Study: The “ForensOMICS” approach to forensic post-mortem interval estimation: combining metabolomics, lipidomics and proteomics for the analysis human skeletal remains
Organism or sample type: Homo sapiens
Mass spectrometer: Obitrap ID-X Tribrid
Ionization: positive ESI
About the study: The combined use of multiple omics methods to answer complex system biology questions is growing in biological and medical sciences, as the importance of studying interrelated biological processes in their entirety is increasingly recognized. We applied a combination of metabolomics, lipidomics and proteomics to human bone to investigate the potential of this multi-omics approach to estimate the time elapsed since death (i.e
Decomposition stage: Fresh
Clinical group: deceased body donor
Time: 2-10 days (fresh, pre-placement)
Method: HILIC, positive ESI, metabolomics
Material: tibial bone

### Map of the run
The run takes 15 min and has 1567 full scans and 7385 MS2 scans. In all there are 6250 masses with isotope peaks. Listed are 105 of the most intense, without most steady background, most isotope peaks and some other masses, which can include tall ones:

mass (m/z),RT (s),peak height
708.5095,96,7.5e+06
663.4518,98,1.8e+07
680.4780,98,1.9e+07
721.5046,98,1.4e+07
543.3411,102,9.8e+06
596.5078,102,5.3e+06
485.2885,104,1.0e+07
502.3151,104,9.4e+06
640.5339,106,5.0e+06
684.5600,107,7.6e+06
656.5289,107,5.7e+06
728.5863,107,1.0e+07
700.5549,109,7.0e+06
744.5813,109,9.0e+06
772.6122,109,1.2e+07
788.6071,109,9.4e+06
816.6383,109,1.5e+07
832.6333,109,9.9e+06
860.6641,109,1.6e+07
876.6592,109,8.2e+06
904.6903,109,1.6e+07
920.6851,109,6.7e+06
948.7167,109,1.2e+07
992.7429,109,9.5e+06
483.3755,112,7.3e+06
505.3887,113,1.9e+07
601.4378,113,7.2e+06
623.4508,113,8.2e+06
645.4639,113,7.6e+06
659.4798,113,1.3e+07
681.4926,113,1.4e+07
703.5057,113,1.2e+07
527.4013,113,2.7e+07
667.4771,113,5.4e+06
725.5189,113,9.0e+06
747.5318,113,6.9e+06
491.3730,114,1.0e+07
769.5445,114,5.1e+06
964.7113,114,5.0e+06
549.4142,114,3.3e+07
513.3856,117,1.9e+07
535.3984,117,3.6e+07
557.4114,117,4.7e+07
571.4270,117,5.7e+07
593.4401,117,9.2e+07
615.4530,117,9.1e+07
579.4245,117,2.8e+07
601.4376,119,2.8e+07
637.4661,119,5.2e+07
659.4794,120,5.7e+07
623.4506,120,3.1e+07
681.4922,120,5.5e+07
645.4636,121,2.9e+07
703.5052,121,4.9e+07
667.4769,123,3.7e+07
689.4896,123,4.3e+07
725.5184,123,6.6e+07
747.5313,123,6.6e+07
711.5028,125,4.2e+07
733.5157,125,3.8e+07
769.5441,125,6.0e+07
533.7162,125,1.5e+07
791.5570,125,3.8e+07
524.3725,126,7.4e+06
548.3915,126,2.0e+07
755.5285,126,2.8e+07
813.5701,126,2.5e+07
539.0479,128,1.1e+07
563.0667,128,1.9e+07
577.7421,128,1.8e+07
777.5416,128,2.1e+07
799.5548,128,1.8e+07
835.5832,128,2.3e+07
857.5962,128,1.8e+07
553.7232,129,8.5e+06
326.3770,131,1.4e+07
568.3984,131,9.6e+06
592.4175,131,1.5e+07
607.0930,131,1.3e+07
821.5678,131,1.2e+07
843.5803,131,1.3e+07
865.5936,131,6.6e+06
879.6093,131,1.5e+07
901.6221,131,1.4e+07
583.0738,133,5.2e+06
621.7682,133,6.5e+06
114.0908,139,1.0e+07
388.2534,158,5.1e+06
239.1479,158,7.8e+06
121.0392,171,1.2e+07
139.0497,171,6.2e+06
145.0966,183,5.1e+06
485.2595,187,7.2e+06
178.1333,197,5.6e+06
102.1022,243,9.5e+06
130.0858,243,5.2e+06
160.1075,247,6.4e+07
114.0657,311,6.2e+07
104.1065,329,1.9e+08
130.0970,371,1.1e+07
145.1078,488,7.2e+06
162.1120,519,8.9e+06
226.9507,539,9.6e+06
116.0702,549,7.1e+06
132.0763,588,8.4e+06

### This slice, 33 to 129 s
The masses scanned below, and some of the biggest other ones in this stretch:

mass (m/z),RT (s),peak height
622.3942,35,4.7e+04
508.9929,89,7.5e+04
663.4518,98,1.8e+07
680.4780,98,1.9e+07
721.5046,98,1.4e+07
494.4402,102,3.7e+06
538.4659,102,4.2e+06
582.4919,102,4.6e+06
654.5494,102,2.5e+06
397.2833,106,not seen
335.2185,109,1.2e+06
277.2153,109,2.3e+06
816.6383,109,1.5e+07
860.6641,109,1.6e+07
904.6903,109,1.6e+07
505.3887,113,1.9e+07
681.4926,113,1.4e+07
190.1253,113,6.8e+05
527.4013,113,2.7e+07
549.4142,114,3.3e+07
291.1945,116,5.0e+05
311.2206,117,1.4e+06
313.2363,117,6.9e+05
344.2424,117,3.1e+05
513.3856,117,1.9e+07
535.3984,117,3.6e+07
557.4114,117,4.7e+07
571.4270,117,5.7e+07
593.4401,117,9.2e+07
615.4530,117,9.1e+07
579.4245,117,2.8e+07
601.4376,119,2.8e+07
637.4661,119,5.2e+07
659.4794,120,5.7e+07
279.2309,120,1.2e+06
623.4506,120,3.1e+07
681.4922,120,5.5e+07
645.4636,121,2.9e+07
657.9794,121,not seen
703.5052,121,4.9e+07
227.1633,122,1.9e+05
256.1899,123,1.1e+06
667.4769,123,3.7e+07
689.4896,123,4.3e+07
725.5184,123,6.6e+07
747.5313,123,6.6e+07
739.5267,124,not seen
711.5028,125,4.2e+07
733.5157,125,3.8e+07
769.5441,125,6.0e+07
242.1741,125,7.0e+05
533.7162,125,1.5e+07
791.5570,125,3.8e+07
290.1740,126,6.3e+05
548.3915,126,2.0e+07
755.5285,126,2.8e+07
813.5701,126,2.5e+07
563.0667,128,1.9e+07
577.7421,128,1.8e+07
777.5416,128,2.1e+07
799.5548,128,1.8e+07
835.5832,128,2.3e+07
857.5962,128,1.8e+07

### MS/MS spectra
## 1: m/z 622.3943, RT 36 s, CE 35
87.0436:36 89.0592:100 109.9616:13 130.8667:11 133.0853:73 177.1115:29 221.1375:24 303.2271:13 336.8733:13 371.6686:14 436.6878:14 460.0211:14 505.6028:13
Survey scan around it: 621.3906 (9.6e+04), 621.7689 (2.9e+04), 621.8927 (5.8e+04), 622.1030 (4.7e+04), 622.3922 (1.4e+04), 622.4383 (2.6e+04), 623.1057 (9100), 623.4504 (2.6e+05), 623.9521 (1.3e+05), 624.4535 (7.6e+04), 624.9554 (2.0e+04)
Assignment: Unknown. The spectrum may be mixed.

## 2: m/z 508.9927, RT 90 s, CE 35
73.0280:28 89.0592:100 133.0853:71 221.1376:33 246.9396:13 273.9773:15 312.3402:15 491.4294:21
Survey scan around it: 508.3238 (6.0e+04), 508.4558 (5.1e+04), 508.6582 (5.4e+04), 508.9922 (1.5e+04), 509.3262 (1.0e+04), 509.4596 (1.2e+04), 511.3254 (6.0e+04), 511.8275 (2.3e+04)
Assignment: Unknown. The spectrum may be mixed.

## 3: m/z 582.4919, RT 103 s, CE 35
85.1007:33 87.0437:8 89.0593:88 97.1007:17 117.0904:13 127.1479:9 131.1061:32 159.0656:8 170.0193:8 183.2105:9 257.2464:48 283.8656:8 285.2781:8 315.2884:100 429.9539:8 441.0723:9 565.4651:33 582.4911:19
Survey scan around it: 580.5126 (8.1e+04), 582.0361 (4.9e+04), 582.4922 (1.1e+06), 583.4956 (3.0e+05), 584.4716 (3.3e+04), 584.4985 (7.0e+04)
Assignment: C31H68NO8+; most likely C31H64O8 as [M+NH4]+. No structure assigned. Class: Organooxygen compounds.
Fragment ions: 85.1007: C6H13+; 87.0437: C4H7O2+; 97.1007: C7H13+; 117.0904: C6H13O2+; 127.1479: C9H19+; 131.1061: C7H15O2+; 183.2105: C13H27+; 257.2464: C16H33O2+; 285.2781: C18H37O2+; 315.2884: C19H39O3+; 565.4651: C31H65O8+ loss of NH3; 582.4911: C31H68NO8+ (precursor)

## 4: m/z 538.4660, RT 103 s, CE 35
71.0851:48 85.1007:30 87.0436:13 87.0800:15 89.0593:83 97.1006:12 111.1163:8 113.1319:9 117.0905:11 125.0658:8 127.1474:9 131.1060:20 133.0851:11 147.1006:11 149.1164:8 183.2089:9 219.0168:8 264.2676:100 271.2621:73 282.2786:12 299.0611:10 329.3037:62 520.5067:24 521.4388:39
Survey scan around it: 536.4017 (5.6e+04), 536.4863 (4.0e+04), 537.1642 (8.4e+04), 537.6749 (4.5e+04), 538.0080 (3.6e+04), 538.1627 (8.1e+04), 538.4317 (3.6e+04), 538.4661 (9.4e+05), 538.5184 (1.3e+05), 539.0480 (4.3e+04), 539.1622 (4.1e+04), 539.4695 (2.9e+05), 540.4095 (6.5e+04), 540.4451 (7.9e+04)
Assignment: Tentative composition C29H64NO7+. The call may need more than this one scan.
Fragment ions: 71.0851: C5H11+; 85.1007: C6H13+; 87.0436: C4H7O2+; 87.0800: C5H11O+; 97.1006: C7H13+; 111.1163: C8H15+; 113.1319: C8H17+; 117.0905: C6H13O2+; 127.1474: C9H19+; 131.1060: C7H15O2+; 147.1006: C7H15O3+; 149.1164: C7H17O3+; 183.2089: C13H27+; 264.2676: C18H34N+; 271.2621: C17H35O2+; 282.2786: C18H36NO+; 521.4388: C29H61O7+ loss of NH3

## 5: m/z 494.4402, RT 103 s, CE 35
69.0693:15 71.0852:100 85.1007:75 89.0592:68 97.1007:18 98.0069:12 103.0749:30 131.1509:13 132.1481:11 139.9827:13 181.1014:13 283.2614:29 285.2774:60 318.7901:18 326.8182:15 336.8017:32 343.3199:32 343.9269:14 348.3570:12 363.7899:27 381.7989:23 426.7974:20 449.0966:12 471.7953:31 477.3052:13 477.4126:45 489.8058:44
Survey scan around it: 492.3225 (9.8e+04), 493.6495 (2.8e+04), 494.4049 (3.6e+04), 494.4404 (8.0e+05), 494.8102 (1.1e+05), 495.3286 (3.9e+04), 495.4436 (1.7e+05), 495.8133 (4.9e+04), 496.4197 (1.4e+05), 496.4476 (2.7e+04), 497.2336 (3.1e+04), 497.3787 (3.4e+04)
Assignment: Losses from the precursor: NH3 to 477.4126.

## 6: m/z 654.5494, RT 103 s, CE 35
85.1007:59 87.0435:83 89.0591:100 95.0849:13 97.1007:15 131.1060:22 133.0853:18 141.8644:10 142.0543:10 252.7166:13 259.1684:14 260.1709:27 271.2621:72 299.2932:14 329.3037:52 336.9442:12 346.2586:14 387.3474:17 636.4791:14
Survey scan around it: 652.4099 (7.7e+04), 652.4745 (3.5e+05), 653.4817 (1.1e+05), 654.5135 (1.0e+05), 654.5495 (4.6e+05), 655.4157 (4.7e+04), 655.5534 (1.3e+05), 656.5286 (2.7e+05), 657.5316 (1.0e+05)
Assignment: Tentative composition C35H76NO9+. The call may need more than this one scan.
Fragment ions: 85.1007: C6H13+; 87.0435: C4H7O2+; 95.0849: C7H11+; 97.1007: C7H13+; 131.1060: C7H15O2+; 259.1684: C17H23O2+; 271.2621: C17H35O2+; 299.2932: C19H39O2+; 329.3037: C20H41O3+

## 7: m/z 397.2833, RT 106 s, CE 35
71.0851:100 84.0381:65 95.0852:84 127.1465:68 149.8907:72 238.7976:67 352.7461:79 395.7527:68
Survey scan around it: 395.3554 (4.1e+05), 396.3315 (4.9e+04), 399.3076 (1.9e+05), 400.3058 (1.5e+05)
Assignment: Tentative composition C25H37N2O2+.

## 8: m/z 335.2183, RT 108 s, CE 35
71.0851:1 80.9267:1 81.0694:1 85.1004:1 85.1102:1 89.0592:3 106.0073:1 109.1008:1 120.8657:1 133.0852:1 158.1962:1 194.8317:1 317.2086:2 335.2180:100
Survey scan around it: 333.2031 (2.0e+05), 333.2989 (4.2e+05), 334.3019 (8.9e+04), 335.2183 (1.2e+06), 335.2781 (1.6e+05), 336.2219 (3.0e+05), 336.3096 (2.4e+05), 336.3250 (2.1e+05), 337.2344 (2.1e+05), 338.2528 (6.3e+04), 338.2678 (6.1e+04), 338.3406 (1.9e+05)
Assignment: C18H32NaO4+; most likely C18H32O4 as [M+Na]+. No structure assigned. Another ion of the same compound would help confirm this.
Fragment ions: 71.0851: C5H11+; 81.0694: C6H9+; 85.1004: C6H13+; 109.1008: C8H13+; 335.2180: C18H32NaO4+ (precursor)

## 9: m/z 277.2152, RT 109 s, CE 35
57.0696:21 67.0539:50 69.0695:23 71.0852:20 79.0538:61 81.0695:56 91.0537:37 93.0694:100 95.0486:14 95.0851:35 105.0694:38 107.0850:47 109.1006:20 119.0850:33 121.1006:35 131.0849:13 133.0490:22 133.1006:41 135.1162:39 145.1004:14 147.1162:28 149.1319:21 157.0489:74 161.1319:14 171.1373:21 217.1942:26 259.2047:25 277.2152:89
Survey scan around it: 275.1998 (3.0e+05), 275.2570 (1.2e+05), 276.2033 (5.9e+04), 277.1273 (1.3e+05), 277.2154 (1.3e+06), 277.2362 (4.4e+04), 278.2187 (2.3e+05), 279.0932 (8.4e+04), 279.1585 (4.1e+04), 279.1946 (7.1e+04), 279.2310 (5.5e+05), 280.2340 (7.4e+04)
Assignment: Composition C18H29O2+; not identified further.
Fragment ions: 57.0696: C4H9+; 67.0539: C5H7+; 69.0695: C5H9+; 71.0852: C5H11+; 79.0538: C6H7+; 81.0695: C6H9+; 91.0537: C7H7+; 93.0694: C7H9+; 95.0486: C6H7O+; 95.0851: C7H11+; 105.0694: C8H9+; 107.0850: C8H11+; 109.1006: C8H13+; 119.0850: C9H11+; 121.1006: C9H13+; 131.0849: C10H11+; 133.1006: C10H13+; 135.1162: C10H15+; 145.1004: C11H13+; 147.1162: C11H15+; 149.1319: C11H17+; 161.1319: C12H17+; 171.1373: C10H19O2+; 217.1942: C16H25+ loss of C2H4O2; 259.2047: C18H27O+ loss of H2O; 277.2152: C18H29O2+ (precursor)

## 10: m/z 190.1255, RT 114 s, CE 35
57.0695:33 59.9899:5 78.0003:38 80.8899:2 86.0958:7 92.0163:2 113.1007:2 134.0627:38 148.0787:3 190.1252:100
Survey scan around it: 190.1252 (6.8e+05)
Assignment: C9H20NOS+; most likely C9H19NOS as [M+H]+. No structure assigned.
Fragment ions: 57.0695: C4H9+; 59.9899: CH2NS+; 78.0003: CH4NOS+; 86.0958: C5H12N+; 92.0163: C2H6NOS+ loss of C7H14; 134.0627: C5H12NOS+ loss of C4H8; 148.0787: C6H14NOS+ loss of C3H6; 190.1252: C9H20NOS+ (precursor)

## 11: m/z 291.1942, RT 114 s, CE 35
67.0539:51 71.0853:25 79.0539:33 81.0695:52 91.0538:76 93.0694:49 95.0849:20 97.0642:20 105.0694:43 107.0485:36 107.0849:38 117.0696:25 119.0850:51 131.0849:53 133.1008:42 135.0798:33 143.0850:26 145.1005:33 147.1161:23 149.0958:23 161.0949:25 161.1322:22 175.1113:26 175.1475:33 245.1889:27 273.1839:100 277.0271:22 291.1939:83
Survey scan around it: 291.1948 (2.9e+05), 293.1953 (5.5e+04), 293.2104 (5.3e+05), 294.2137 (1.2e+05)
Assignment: Composition C18H27O3+; not identified further.
Fragment ions: 67.0539: C5H7+; 71.0853: C5H11+; 79.0539: C6H7+; 81.0695: C6H9+; 91.0538: C7H7+; 93.0694: C7H9+; 95.0849: C7H11+; 97.0642: C6H9O+; 105.0694: C8H9+; 107.0485: C7H7O+; 107.0849: C8H11+; 117.0696: C9H9+; 119.0850: C9H11+; 131.0849: C10H11+; 133.1008: C10H13+; 135.0798: C9H11O+; 143.0850: C11H11+; 145.1005: C11H13+; 147.1161: C11H15+; 149.0958: C10H13O+; 161.0949: C11H13O+; 161.1322: C12H17+; 175.1113: C12H15O+; 175.1475: C13H19+; 245.1889: C17H25O+ loss of CH2O2; 273.1839: C18H25O2+ loss of H2O; 291.1939: C18H27O3+ (precursor)

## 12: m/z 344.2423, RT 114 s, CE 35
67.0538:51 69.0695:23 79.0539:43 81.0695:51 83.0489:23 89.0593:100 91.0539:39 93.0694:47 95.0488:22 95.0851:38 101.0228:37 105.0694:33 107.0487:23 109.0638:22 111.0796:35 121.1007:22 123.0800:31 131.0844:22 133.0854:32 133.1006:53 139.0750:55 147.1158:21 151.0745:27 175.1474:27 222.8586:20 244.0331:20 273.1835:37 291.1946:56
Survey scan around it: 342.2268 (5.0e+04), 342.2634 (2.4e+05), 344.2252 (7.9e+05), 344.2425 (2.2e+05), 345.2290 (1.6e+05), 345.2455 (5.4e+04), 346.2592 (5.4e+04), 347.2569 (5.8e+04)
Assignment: Tentative composition C18H34NO5+. The spectrum may be mixed.
Fragment ions: 67.0538: C5H7+; 69.0695: C5H9+; 79.0539: C6H7+; 81.0695: C6H9+; 83.0489: C5H7O+; 91.0539: C7H7+; 93.0694: C7H9+; 95.0488: C6H7O+; 95.0851: C7H11+; 101.0228: C4H5O3+; 105.0694: C8H9+; 107.0487: C7H7O+; 109.0638: C7H9O+; 111.0796: C7H11O+; 121.1007: C9H13+; 123.0800: C8H11O+; 131.0844: C10H11+; 133.1006: C10H13+; 139.0750: C8H11O2+; 147.1158: C11H15+; 151.0745: C9H11O2+; 175.1474: C13H19+; 273.1835: C18H25O2+; 291.1946: C18H27O3+ loss of 2 H2O + NH3

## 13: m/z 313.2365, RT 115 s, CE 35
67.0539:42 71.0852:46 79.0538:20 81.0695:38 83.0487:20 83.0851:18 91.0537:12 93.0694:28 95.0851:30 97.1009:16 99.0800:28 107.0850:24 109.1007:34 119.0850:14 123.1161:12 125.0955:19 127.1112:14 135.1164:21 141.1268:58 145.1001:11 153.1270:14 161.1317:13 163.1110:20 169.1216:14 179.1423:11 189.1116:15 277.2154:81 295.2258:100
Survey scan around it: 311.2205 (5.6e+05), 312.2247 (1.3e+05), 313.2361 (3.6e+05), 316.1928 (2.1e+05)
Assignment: Level 3: related to FA 18:2;O, with +O (+15.9949 Da). Ion C18H33O4+, neutral C18H32O4. The link is tentative.
Fragment ions: 67.0539: C5H7+; 71.0852: C5H11+; 79.0538: C6H7+; 81.0695: C6H9+; 83.0487: C5H7O+; 83.0851: C6H11+; 91.0537: C7H7+; 93.0694: C7H9+; 95.0851: C7H11+; 97.1009: C7H13+; 99.0800: C6H11O+; 107.0850: C8H11+; 109.1007: C8H13+; 119.0850: C9H11+; 123.1161: C9H15+; 125.0955: C8H13O+; 127.1112: C8H15O+; 135.1164: C10H15+; 145.1001: C11H13+; 153.1270: C10H17O+; 161.1317: C12H17+; 163.1110: C11H15O+; 169.1216: C10H17O2+; 179.1423: C12H19O+; 277.2154: C18H29O2+ loss of 2 H2O; 295.2258: C18H31O3+ loss of H2O

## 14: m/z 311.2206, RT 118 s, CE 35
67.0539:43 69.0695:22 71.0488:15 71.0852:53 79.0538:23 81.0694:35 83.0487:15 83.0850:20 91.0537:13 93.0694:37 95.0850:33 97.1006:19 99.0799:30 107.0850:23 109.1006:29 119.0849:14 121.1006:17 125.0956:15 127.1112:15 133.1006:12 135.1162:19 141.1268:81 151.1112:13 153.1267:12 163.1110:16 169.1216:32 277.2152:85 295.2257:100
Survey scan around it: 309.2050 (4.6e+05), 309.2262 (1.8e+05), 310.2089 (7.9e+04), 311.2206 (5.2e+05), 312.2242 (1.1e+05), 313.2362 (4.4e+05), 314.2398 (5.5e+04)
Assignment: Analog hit: FA 18:3;O | [M+H]+ | delta +15.9949 | +O. Ion C18H31O4+, neutral C18H30O4. The scaffold is a hypothesis.
Fragment ions: 67.0539: C5H7+; 69.0695: C5H9+; 71.0488: C4H7O+; 71.0852: C5H11+; 79.0538: C6H7+; 81.0694: C6H9+; 83.0487: C5H7O+; 83.0850: C6H11+; 91.0537: C7H7+; 93.0694: C7H9+; 95.0850: C7H11+; 97.1006: C7H13+; 99.0799: C6H11O+; 107.0850: C8H11+; 109.1006: C8H13+; 119.0849: C9H11+; 121.1006: C9H13+; 125.0956: C8H13O+; 133.1006: C10H13+; 135.1162: C10H15+; 151.1112: C10H15O+; 153.1267: C10H17O+; 163.1110: C11H15O+; 169.1216: C10H17O2+

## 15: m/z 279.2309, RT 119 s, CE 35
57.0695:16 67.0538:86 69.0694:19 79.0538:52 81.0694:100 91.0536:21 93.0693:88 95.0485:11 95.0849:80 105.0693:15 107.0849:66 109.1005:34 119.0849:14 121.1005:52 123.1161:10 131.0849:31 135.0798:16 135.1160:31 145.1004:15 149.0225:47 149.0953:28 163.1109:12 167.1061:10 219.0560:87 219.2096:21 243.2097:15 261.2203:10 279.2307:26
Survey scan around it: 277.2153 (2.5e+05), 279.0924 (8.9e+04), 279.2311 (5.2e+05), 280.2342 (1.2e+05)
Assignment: Composition C18H31O2+; not identified further.
Fragment ions: 57.0695: C4H9+; 67.0538: C5H7+; 69.0694: C5H9+; 79.0538: C6H7+; 81.0694: C6H9+; 91.0536: C7H7+; 93.0693: C7H9+; 95.0485: C6H7O+; 95.0849: C7H11+; 105.0693: C8H9+; 107.0849: C8H11+; 109.1005: C8H13+; 119.0849: C9H11+; 121.1005: C9H13+; 123.1161: C9H15+; 131.0849: C10H11+; 135.0798: C9H11O+; 135.1160: C10H15+; 145.1004: C11H13+; 149.0953: C10H13O+; 163.1109: C11H15O+; 167.1061: C10H15O2+; 219.2096: C16H27+ loss of C2H4O2; 243.2097: C18H27+ loss of 2 H2O; 261.2203: C18H29O+ loss of H2O; 279.2307: C18H31O2+ (precursor)

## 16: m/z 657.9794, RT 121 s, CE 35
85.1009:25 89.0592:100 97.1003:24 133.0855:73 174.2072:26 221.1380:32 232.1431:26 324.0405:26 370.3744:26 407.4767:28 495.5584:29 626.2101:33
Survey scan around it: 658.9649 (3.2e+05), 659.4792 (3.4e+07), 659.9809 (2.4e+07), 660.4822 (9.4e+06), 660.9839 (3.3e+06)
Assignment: Unassigned.

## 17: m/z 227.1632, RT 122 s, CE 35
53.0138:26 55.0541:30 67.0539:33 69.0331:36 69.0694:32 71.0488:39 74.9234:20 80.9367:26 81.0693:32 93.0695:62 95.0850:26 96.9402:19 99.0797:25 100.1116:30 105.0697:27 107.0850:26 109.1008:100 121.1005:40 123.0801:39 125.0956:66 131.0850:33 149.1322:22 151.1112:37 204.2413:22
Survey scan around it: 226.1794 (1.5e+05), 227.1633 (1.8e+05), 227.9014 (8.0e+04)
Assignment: C13H23O3+; most likely C13H22O3 as [M+H]+. No structure assigned.
Fragment ions: 55.0541: C4H7+; 67.0539: C5H7+; 69.0331: C4H5O+; 69.0694: C5H9+; 71.0488: C4H7O+; 81.0693: C6H9+; 93.0695: C7H9+; 95.0850: C7H11+; 99.0797: C6H11O+; 105.0697: C8H9+; 107.0850: C8H11+; 109.1008: C8H13+; 121.1005: C9H13+; 123.0801: C8H11O+; 125.0956: C8H13O+; 131.0850: C10H11+; 149.1322: C11H17+ loss of C2H6O3; 151.1112: C10H15O+ loss of C3H8O2
Candidates for C13H22O3 [M+H]+, with the chance of each: 4,5-Dihydroblumenol A, CC(O)C=CC1(O)C(C)CC(=O)CC1(C)C: 0.08; Corchoionol A, CC(O)C=CC12OC1(C)CC(O)CC2(C)C: 0.04; not listed: 0.88

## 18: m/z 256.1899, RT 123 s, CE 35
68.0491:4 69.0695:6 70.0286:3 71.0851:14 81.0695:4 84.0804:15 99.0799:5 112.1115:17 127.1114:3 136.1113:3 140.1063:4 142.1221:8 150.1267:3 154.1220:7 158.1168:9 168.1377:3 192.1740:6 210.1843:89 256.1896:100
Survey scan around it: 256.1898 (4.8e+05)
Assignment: C14H26NO3+; most likely C14H25NO3 as [M+H]+. No structure assigned.
Fragment ions: 68.0491: C4H6N+; 69.0695: C5H9+; 71.0851: C5H11+; 81.0695: C6H9+; 84.0804: C5H10N+; 99.0799: C6H11O+; 112.1115: C7H14N+; 140.1063: C8H14NO+; 142.1221: C8H16NO+; 154.1220: C9H16NO+; 158.1168: C8H16NO2+ loss of C6H10O; 192.1740: C13H22N+ loss of CH2O2 + H2O; 210.1843: C13H24NO+ loss of CH2O2; 256.1896: C14H26NO3+ (precursor)

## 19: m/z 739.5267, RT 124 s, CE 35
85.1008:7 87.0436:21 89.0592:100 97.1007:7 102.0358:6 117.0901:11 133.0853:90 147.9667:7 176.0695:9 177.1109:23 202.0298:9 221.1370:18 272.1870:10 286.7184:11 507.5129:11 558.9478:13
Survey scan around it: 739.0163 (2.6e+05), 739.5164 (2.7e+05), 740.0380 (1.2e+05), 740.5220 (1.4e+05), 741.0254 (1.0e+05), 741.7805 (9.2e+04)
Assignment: Unassigned.

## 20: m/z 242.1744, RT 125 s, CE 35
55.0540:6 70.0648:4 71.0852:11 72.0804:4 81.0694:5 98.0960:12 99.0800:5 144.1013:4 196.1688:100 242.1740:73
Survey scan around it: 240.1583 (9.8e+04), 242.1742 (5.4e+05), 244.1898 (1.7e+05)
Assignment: C13H24NO3+; most likely C13H23NO3 as [M+H]+. No structure assigned. Class: Carboxylic acids and derivatives.
Fragment ions: 55.0540: C4H7+; 70.0648: C4H8N+; 71.0852: C5H11+; 72.0804: C4H10N+; 81.0694: C6H9+; 98.0960: C6H12N+; 99.0800: C6H11O+; 144.1013: C7H14NO2+ loss of C6H10O; 196.1688: C12H22NO+ loss of CH2O2; 242.1740: C13H24NO3+ (precursor)

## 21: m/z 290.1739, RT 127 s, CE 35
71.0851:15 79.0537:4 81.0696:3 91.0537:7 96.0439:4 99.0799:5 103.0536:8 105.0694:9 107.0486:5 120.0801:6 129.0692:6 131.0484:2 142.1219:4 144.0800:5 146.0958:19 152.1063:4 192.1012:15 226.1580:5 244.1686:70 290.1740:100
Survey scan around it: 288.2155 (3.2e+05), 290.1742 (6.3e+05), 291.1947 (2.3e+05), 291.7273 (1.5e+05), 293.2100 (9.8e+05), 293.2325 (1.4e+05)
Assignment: Composition C17H24NO3+; not identified further.
Fragment ions: 71.0851: C5H11+; 79.0537: C6H7+; 91.0537: C7H7+; 96.0439: C5H6NO+; 99.0799: C6H11O+; 103.0536: C8H7+; 105.0694: C8H9+; 107.0486: C7H7O+; 120.0801: C8H10N+; 129.0692: C10H9+; 142.1219: C8H16NO+; 144.0800: C10H10N+; 146.0958: C10H12N+; 152.1063: C9H14NO+; 192.1012: C11H14NO2+ loss of C6H10O; 226.1580: C16H20N+ loss of CH2O2 + H2O; 244.1686: C16H22NO+ loss of CH2O2; 290.1740: C17H24NO3+ (precursor)

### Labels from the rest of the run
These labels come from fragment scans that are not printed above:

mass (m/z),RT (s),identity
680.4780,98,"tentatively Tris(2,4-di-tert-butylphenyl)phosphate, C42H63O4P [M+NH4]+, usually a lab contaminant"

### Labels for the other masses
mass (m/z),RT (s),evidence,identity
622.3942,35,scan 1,unlabelled
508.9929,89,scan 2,unlabelled
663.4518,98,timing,"probably [M+H]+ of the molecule that gives 680.4780 (tentatively Tris(2,4-di-tert-butylphenyl)phosphate), usually a lab contaminant"
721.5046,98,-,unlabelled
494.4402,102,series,"likely an ethoxylated polymer, one of a series with steps of C2H4O"
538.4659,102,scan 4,"tentatively C29H64NO7+, in a PEG-type series, so probably a contaminant"
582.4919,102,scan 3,"probably C31H64O8 [M+NH4]+, in a PEG-type series, so probably a contaminant"
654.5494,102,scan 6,"tentatively C35H76NO9+, in a PEG-type series, so probably a contaminant"
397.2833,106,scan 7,"tentatively C25H37N2O2+ (not in the survey scan, so doubtful)"
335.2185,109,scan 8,probably C18H32O4 [M+Na]+
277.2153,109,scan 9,C18H29O2+
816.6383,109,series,"likely an ethoxylated polymer, one of a series with steps of C2H4O"
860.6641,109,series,"likely an ethoxylated polymer, one of a series with steps of C2H4O"
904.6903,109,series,"likely an ethoxylated polymer, one of a series with steps of C2H4O"
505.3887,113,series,"likely an ethoxylated polymer, one of a series with steps of C2H4O"
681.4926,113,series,"likely an ethoxylated polymer, one of a series with steps of C2H4O"
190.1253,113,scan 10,probably C9H19NOS [M+H]+
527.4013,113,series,"likely an ethoxylated polymer, one of a series with steps of C2H4O"
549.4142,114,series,"likely an ethoxylated polymer, one of a series with steps of C2H4O"
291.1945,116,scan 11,C18H27O3+
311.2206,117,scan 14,probably C18H30O4 [M+H]+
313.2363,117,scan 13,C18H33O4+
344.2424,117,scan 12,tentatively C18H34NO5+ (the spectrum may be mixed)
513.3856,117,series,"likely an ethoxylated polymer, one of a series with steps of C2H4O"
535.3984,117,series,"likely an ethoxylated polymer, one of a series with steps of C2H4O"
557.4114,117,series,"likely an ethoxylated polymer, one of a series with steps of C2H4O"
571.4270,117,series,"likely an ethoxylated polymer, one of a series with steps of C2H4O"
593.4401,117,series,"likely an ethoxylated polymer, one of a series with steps of C2H4O"
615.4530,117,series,"likely an ethoxylated polymer, one of a series with steps of C2H4O"
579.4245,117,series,"likely an ethoxylated polymer, one of a series with steps of C2H4O"
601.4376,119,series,"likely an ethoxylated polymer, one of a series with steps of C2H4O"
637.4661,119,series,"likely an ethoxylated polymer, one of a series with steps of C2H4O"
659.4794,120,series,"likely an ethoxylated polymer, one of a series with steps of C2H4O"
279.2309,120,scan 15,C18H31O2+
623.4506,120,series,"likely an ethoxylated polymer, one of a series with steps of C2H4O"
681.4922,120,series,"likely an ethoxylated polymer, one of a series with steps of C2H4O"
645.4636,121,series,"likely an ethoxylated polymer, one of a series with steps of C2H4O"
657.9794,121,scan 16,unlabelled
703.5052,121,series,"likely an ethoxylated polymer, one of a series with steps of C2H4O"
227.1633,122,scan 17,probably C13H22O3 [M+H]+
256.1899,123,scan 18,probably C14H25NO3 [M+H]+
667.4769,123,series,"likely an ethoxylated polymer, one of a series with steps of C2H4O"
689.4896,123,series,"likely an ethoxylated polymer, one of a series with steps of C2H4O"
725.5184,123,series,"likely an ethoxylated polymer, one of a series with steps of C2H4O"
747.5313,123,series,"likely an ethoxylated polymer, one of a series with steps of C2H4O"
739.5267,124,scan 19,unlabelled
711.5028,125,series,"likely an ethoxylated polymer, one of a series with steps of C2H4O"
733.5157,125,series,"likely an ethoxylated polymer, one of a series with steps of C2H4O"
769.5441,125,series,"likely an ethoxylated polymer, one of a series with steps of C2H4O"
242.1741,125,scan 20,probably C13H23NO3 [M+H]+
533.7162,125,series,"likely an ethoxylated polymer, one of a series with steps of C2H4O"
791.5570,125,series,"likely an ethoxylated polymer, one of a series with steps of C2H4O"
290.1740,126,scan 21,C17H24NO3+
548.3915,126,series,"likely an ethoxylated polymer, one of a series with steps of C2H4O"
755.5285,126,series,"likely an ethoxylated polymer, one of a series with steps of C2H4O"
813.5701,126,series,"likely an ethoxylated polymer, one of a series with steps of C2H4O"
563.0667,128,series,"likely an ethoxylated polymer, one of a series with steps of C2H4O"
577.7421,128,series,"likely an ethoxylated polymer, one of a series with steps of C2H4O"
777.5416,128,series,"likely an ethoxylated polymer, one of a series with steps of C2H4O"
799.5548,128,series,"likely an ethoxylated polymer, one of a series with steps of C2H4O"
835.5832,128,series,"likely an ethoxylated polymer, one of a series with steps of C2H4O"
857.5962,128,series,"likely an ethoxylated polymer, one of a series with steps of C2H4O"

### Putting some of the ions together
- At 98 s, 2 masses probably come from one molecule, tentatively Tris(2,4-di-tert-butylphenyl)phosphate (C42H63O4P), usually a lab contaminant: 680.4780 [M+NH4]+ and 663.4518 [M+H]+.